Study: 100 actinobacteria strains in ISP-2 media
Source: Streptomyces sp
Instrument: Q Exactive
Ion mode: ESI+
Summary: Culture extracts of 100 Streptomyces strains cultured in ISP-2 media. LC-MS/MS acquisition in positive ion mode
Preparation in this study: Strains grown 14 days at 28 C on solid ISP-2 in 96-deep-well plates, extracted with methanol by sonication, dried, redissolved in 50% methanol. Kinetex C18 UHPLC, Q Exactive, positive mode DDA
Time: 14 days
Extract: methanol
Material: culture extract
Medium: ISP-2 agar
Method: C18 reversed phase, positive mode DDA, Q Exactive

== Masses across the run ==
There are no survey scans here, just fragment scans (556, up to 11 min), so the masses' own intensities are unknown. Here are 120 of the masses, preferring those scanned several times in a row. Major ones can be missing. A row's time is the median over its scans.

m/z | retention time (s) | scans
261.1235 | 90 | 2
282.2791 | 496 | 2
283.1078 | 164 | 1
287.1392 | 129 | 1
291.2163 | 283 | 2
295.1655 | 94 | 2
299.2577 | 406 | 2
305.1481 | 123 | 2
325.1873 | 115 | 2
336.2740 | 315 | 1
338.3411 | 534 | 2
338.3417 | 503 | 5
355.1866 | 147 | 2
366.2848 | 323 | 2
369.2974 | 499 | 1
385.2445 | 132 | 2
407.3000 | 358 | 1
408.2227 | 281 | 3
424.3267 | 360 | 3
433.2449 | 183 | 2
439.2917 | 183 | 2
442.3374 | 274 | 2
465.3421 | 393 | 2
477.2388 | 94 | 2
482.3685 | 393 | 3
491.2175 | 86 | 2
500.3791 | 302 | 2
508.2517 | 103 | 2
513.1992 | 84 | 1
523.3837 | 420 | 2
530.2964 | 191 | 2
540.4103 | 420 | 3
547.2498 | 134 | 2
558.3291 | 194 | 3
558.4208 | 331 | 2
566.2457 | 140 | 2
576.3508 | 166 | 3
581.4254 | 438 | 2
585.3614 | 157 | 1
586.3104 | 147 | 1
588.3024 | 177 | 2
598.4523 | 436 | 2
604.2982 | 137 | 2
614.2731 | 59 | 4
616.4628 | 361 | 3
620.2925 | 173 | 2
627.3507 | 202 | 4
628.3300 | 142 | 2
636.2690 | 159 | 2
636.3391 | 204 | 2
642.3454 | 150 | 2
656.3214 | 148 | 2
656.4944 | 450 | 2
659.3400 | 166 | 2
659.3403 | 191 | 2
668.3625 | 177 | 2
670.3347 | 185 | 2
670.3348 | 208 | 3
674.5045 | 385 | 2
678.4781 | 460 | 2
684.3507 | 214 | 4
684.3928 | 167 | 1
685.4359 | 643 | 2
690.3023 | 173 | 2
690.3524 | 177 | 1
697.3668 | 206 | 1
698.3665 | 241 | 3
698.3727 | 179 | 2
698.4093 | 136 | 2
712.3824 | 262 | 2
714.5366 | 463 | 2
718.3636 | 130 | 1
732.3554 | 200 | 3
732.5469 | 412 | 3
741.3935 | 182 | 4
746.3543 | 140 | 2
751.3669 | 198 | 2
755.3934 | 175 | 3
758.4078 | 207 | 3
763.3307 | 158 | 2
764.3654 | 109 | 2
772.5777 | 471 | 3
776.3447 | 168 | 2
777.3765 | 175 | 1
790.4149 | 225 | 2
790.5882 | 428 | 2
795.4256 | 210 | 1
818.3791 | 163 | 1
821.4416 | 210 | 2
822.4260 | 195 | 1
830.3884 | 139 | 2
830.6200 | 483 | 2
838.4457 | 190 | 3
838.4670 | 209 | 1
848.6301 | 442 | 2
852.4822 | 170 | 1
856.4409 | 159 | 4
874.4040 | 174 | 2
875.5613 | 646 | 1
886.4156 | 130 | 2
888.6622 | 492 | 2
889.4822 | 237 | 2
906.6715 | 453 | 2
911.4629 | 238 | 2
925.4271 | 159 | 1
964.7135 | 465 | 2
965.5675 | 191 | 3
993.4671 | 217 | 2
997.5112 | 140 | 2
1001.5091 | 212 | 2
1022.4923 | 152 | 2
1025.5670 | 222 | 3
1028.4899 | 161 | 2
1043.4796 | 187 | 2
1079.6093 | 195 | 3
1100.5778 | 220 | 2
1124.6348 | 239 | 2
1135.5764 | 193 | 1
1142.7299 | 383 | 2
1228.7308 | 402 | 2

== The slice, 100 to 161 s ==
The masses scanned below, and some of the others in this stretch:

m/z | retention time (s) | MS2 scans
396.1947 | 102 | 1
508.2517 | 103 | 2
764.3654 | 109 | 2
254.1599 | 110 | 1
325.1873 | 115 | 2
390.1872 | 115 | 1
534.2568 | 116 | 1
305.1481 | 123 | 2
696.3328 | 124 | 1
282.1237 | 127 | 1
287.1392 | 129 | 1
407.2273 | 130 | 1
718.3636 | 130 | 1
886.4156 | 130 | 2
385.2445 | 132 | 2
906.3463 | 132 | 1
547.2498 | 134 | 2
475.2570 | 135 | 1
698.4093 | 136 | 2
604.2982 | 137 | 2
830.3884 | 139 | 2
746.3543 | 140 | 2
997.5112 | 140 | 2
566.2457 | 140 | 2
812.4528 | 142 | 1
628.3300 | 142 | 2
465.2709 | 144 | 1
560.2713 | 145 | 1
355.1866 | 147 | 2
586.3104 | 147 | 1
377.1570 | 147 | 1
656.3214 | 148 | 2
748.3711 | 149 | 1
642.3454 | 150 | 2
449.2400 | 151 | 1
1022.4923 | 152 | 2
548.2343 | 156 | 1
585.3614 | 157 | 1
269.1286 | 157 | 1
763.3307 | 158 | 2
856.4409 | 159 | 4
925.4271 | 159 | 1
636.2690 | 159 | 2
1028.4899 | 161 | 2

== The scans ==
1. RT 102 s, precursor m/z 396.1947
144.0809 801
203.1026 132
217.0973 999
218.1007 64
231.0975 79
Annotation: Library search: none. Ranked ion formulas (unconfirmed): C19H30N3O4S+, score 0.33. Low-mass fragments fit 144.0809 C10H10N+.

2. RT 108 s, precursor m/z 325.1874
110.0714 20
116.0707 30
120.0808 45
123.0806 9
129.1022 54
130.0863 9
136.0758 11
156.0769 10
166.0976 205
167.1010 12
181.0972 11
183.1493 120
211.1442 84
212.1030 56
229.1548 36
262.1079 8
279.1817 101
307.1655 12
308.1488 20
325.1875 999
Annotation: Ion C15H25N4O4+, likely [M+H]+ of C15H24N4O4; structure open. (p = 0.85) Likely class: Carboxylic acids and derivatives.

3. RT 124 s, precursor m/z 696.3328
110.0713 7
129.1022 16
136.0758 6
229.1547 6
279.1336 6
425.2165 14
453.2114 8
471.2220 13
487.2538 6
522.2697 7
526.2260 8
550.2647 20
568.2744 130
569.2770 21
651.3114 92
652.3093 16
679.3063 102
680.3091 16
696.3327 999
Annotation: [M+Na]+ of C32H47N7O9; a weak lead is CC(N)C(=O)NC(C(=O)N1CCCC1C(=O)NC(Cc1ccc(O)cc1)C(=O)N1CCCC1C(=O)NC(CCC(N)=O)C(=O)O)C(C)C or something close to it. (p = 0.50).
Chance of each structure for C32H47N7O9 [M+Na]+:
- CC(N)C(=O)NC(C(=O)N1CCCC1C(=O)NC(Cc1ccc(O)cc1)C(=O)N1CCCC1C(=O)NC(CCC(N)=O)C(=O)O)C(C)C (43%)
- CC(=O)NCCCCC(N)C(=O)N1CCCC1C(=O)NC(Cc1ccc(O)cc1)C(=O)N1CCCC1C(=O)NC(CCC(N)=O)C(=O)O (in silico) (5%)
- something else (52%)

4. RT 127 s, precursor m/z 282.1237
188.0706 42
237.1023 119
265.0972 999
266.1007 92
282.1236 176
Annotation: Ion C16H16N3O2+, likely [M+H]+ of C16H15N3O2; structure open. (p = 0.72)

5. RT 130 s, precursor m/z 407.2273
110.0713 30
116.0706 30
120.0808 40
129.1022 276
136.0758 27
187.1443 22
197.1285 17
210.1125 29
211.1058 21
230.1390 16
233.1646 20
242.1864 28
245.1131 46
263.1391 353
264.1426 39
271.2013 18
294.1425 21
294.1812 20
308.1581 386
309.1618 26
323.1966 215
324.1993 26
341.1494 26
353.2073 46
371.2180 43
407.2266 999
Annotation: Ion C18H32N4NaO5+, likely [M+Na]+ of C18H32N4O5; structure open. Another ion of the same compound would help confirm this. (p = 0.71)

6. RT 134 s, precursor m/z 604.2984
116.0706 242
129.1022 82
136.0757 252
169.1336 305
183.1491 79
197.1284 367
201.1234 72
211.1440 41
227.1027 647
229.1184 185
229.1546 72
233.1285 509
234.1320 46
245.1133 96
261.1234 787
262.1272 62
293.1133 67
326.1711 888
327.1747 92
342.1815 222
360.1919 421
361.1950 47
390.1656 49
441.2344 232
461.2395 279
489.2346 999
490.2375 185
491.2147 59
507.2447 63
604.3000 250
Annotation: Likely beta-casochemotide-1, CC(C)C(NC(=O)C1CCCN1C(=O)C(N)Cc1ccc(O)cc1)C(=O)NC(CCC(=O)O)C(=O)N1CCCC1C(=O)O or a close isomer (C29H41N5O9, [M+H]+). (p = 0.73) Likely class: Polypeptides.

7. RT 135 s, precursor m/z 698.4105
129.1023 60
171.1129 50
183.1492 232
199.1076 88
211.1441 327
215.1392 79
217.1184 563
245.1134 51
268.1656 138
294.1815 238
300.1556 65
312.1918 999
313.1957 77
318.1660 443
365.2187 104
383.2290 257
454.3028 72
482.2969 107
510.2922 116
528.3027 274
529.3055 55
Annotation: Peaks explained: 528.3027 C24H42N5O8+, 211.1441 C11H19N2O2+. Ion C32H56N7O10+, likely [M+H]+ of C32H55N7O10; structure open. (p = 0.99) Likely class: Polypeptides.

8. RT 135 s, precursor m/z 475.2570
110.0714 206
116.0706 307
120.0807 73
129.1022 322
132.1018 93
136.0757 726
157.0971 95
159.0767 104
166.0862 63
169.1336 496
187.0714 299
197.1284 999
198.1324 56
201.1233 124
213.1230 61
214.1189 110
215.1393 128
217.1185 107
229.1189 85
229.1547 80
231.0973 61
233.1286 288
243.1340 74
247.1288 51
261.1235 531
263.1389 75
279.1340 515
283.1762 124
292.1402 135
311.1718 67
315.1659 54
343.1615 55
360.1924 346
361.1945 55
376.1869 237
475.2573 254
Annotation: Ion C24H35N4O6+, likely [M+H]+ of C24H34N4O6; structure open. This scan alone may not settle the call. (p = 0.80).
Chance of each structure for C24H34N4O6 [M+H]+:
- CC(C)C(N)C(=O)N1CCCC1C(=O)NC(Cc1ccc(O)cc1)C(=O)N1CCCC1C(=O)O (in silico) (16%)
- something else (84%)

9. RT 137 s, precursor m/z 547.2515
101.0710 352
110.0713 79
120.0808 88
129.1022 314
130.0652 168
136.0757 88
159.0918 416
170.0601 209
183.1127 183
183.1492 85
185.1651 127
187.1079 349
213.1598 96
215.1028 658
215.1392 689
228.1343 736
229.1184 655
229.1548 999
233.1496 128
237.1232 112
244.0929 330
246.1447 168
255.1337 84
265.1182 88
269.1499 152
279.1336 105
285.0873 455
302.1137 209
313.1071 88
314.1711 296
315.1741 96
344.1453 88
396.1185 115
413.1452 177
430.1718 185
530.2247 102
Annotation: Assigned product ions: 229.1548 C11H21N2O3+, 228.1343 C10H18N3O3+, 215.1392 C10H19N2O3+. Ion formula probably C25H35N6O8+. (p = 0.57)

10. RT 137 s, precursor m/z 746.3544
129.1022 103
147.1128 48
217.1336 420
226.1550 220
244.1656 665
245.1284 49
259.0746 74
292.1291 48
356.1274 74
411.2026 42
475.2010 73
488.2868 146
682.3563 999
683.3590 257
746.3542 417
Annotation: Fragments: 244.1656 C11H22N3O3+, 226.1550 C11H20N3O2+, 217.1336 C13H17N2O+. Ion C35H52N7O9S+, likely [M+H]+ of C35H51N7O9S; structure open. (p = 0.96). Likely class: Polypeptides.
Chance of each structure for C35H51N7O9S [M+H]+:
- CS(=O)CCC(NC(=O)C1CCC(=O)N1)C(=O)N1CCCC1C(=O)NC(Cc1ccccc1)C(=O)N1CCCC1C(=O)NC(CCCCN)C(=O)O (in silico) (20%)
- something else (80%)

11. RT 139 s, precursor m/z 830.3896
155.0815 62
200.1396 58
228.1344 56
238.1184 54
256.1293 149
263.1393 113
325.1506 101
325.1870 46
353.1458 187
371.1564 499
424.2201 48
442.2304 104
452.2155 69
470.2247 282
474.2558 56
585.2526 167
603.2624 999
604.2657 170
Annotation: Peaks explained: 263.1393 C14H19N2O3+, 238.1184 C11H16N3O3+, 228.1344 C10H18N3O3+, 200.1396 C9H18N3O2+, 155.0815 C7H11N2O2+. Ion formula probably C34H56N9O15+. (p = 0.61)

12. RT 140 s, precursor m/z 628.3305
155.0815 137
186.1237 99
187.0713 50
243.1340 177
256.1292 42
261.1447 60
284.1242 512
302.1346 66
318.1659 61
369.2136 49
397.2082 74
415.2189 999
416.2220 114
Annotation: Ion C27H46N7O10+, likely [M+H]+ of C27H45N7O10; structure open. (p = 0.98).
Chance of each structure for C27H45N7O10 [M+H]+:
- CCC(C)C(NC(=O)C(CCC(=O)O)NC(=O)CNC(=O)C1CCCN1C(=O)C(NC(=O)C(N)CC(N)=O)C(C)C)C(=O)O (in silico) (8%)
- CC(C)CC(NC(=O)C(CCC(=O)O)NC(=O)CNC(=O)C1CCCN1C(=O)C(NC(=O)C(N)CC(N)=O)C(C)C)C(=O)O (in silico) (3%)
- something else (89%)

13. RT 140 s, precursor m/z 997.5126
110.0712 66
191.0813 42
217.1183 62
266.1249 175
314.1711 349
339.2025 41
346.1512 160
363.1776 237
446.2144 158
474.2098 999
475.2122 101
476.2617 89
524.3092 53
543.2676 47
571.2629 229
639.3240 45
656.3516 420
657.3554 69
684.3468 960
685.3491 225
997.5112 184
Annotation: Ion C46H69N12O13+, likely [M+H]+ of C46H68N12O13; structure open. (p = 0.73).
Chance of each structure for C46H68N12O13 [M+H]+:
- CC(C)CC(NC(=O)C1CCCN1C(=O)C(CCC(N)=O)NC(=O)C(Cc1cnc[nH]1)NC(=O)C1CCCN1C(=O)C1CCC(=O)N1)C(=O)N1CCCC1C(=O)N1CCCC1C(=O)NC(C(=O)O)C(C)O (in silico) (8%)
- CCC(C)C(NC(=O)C1CCCN1C(=O)C(CCC(N)=O)NC(=O)C(Cc1cnc[nH]1)NC(=O)C1CCCN1C(=O)C1CCC(=O)N1)C(=O)N1CCCC1C(=O)N1CCCC1C(=O)NC(C(=O)O)C(C)O (in silico) (3%)
- something else (89%)

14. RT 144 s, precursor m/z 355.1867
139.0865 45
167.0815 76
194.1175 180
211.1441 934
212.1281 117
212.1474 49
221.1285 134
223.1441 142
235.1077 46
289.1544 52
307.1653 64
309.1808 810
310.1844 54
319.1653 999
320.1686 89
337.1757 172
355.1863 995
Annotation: Peaks explained: 319.1653 C17H23N2O4+, 309.1808 C16H25N2O4+, 211.1441 C11H19N2O2+. [M+H]+ of C17H26N2O6; a weak lead is CC(C)CC1C(=O)N2CCCC2C2(O)OC(C(=O)O)(C(C)C)C(=O)N12 or something close to it. (p = 0.50).
Chance of each structure for C17H26N2O6 [M+H]+:
- CC(C)CC1C(=O)N2CCCC2C2(O)OC(C(=O)O)(C(C)C)C(=O)N12 (27%)
- something else (73%)

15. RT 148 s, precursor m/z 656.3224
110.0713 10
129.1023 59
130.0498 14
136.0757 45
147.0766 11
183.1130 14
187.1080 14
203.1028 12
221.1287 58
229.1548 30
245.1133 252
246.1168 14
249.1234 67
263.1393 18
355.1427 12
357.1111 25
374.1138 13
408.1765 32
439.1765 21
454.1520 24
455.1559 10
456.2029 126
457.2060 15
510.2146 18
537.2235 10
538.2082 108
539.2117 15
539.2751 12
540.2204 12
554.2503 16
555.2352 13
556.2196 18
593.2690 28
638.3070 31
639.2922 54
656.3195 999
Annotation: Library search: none. No formula scored well. Low-mass fragments fit 130.0498 C5H8NO3+, 129.1023 C6H13N2O+.

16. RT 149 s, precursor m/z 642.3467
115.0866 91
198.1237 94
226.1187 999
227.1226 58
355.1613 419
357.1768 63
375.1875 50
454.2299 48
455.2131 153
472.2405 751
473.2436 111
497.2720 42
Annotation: Fragment formulas: 472.2405 C20H34N5O8+, 455.2131 C20H31N4O8+, 375.1875 C15H27N4O7+, 226.1187 C10H16N3O3+, 198.1237 C9H16N3O2+, 115.0866 C5H11N2O+. Ion C28H48N7O10+, likely [M+H]+ of C28H47N7O10; structure open. (p = 0.97). Likely class: Polypeptides.
Chance of each structure for C28H47N7O10 [M+H]+:
- CCC(C)C(NC(=O)CN)C(=O)N1CCCC1C(=O)NC(CCC(N)=O)C(=O)NC(CCC(=O)O)C(=O)NC(C(=O)O)C(C)C (in silico) (10%)
- something else (90%)

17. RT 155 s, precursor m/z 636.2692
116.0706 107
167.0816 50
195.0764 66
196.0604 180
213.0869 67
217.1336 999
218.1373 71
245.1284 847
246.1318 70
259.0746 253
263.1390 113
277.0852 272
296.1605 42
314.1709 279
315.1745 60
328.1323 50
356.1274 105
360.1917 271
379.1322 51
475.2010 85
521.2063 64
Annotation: Peaks explained: 314.1709 C14H24N3O5+, 263.1390 C14H19N2O3+, 245.1284 C14H17N2O2+, 217.1336 C13H17N2O+, 196.0604 C9H10NO4+, 116.0706 C5H10NO2+. Ion C29H42N5O9S+, likely [M+H]+ of C29H41N5O9S; structure open. (p = 0.97). Likely class: Polypeptides.
Chance of each structure for C29H41N5O9S [M+H]+:
- CS(=O)CCC(NC(=O)C(N)CCC(=O)O)C(=O)N1CCCC1C(=O)NC(Cc1ccccc1)C(=O)N1CCCC1C(=O)O (in silico) (14%)
- something else (86%)

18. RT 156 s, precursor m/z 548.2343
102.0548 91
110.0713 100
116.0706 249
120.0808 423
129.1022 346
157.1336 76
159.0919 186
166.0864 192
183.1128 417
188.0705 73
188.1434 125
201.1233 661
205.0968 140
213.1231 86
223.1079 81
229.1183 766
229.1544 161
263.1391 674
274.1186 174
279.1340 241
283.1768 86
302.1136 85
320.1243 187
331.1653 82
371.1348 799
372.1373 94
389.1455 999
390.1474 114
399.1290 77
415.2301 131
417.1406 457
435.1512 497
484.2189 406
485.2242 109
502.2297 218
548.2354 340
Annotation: Ion C25H34N5O9+, likely [M+H]+ of C25H33N5O9; structure open. (p = 0.73)

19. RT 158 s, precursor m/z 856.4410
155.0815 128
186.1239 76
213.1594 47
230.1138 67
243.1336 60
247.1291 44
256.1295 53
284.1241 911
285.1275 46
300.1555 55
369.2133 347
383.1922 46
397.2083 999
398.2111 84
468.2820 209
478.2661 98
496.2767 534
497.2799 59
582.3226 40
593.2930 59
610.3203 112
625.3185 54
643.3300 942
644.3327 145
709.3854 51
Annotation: Ion C37H62N9O14+, likely [M+H]+ of C37H61N9O14; structure open. (p = 0.83). Likely class: Carboxylic acids and derivatives.
Chance of each structure for C37H61N9O14 [M+H]+:
- CCC(C)C(NC(=O)C(CCC(=O)O)NC(=O)CNC(=O)C1CCCN1C(=O)C(NC(=O)C(N)CC(N)=O)C(C)C)C(=O)NC(C(=O)NC(CCC(=O)O)C(=O)O)C(C)C (in silico) (7%)
- CC(C)CC(NC(=O)C(CCC(=O)O)NC(=O)CNC(=O)C1CCCN1C(=O)C(NC(=O)C(N)CC(N)=O)C(C)C)C(=O)NC(C(=O)NC(CCC(=O)O)C(=O)O)C(C)C (in silico) (4%)
- something else (89%)

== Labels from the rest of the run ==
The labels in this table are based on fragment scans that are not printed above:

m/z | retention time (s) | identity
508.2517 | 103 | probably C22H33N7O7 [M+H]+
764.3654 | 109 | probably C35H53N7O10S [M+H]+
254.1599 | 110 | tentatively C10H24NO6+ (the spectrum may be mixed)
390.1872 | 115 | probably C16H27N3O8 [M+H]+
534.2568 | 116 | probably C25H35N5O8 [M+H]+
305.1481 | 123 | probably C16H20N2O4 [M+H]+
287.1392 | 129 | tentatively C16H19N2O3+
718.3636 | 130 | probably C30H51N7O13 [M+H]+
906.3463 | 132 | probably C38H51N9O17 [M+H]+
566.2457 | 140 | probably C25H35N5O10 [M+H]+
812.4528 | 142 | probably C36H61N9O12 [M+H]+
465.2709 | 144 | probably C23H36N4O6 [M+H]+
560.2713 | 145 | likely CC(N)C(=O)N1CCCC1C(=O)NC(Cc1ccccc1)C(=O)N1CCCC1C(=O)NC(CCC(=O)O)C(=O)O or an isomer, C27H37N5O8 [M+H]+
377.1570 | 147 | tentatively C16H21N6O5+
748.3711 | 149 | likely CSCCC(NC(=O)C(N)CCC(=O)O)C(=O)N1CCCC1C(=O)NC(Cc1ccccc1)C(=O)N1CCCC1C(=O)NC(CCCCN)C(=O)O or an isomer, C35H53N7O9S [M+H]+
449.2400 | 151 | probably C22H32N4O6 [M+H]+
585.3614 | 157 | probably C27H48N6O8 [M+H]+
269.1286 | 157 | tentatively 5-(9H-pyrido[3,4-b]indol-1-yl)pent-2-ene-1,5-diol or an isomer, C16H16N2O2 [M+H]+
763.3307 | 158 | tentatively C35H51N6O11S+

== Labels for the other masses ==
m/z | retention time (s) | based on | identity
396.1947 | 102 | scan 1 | unknown
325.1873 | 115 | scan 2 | probably C15H24N4O4 [M+H]+
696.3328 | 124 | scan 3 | tentatively CC(N)C(=O)NC(C(=O)N1CCCC1C(=O)NC(Cc1ccc(O)cc1)C(=O)N1CCCC1C(=O)NC(CCC(N)=O)C(=O)O)C(C)C or an isomer, C32H47N7O9 [M+Na]+
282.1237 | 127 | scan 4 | probably C16H15N3O2 [M+H]+
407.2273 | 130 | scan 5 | probably C18H32N4O5 [M+Na]+
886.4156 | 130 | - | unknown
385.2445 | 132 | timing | probably [M+H]+ of the molecule that gives 407.2273 (C18H32N4O5)
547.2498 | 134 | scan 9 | tentatively C25H35N6O8+
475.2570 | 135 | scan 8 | probably C24H34N4O6 [M+H]+
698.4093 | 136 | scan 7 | probably C32H55N7O10 [M+H]+
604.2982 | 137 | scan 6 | likely beta-casochemotide-1 or an isomer, C29H41N5O9 [M+H]+
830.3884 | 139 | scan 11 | tentatively C34H56N9O15+
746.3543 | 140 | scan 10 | probably C35H51N7O9S [M+H]+
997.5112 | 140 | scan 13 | probably C46H68N12O13 [M+H]+
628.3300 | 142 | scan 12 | probably C27H45N7O10 [M+H]+
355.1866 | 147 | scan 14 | tentatively CC(C)CC1C(=O)N2CCCC2C2(O)OC(C(=O)O)(C(C)C)C(=O)N12 or an isomer, C17H26N2O6 [M+H]+
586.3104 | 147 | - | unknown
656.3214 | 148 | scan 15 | unknown
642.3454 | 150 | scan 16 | probably C28H47N7O10 [M+H]+
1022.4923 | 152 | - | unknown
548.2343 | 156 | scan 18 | probably C25H33N5O9 [M+H]+
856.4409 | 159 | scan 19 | probably C37H61N9O14 [M+H]+
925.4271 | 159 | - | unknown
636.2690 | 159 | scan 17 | probably C29H41N5O9S [M+H]+
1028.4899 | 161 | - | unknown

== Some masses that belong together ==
- At 130 s, 2 masses probably come from one molecule, C18H32N4O5: 407.2273 [M+Na]+ and 385.2445 [M+H]+.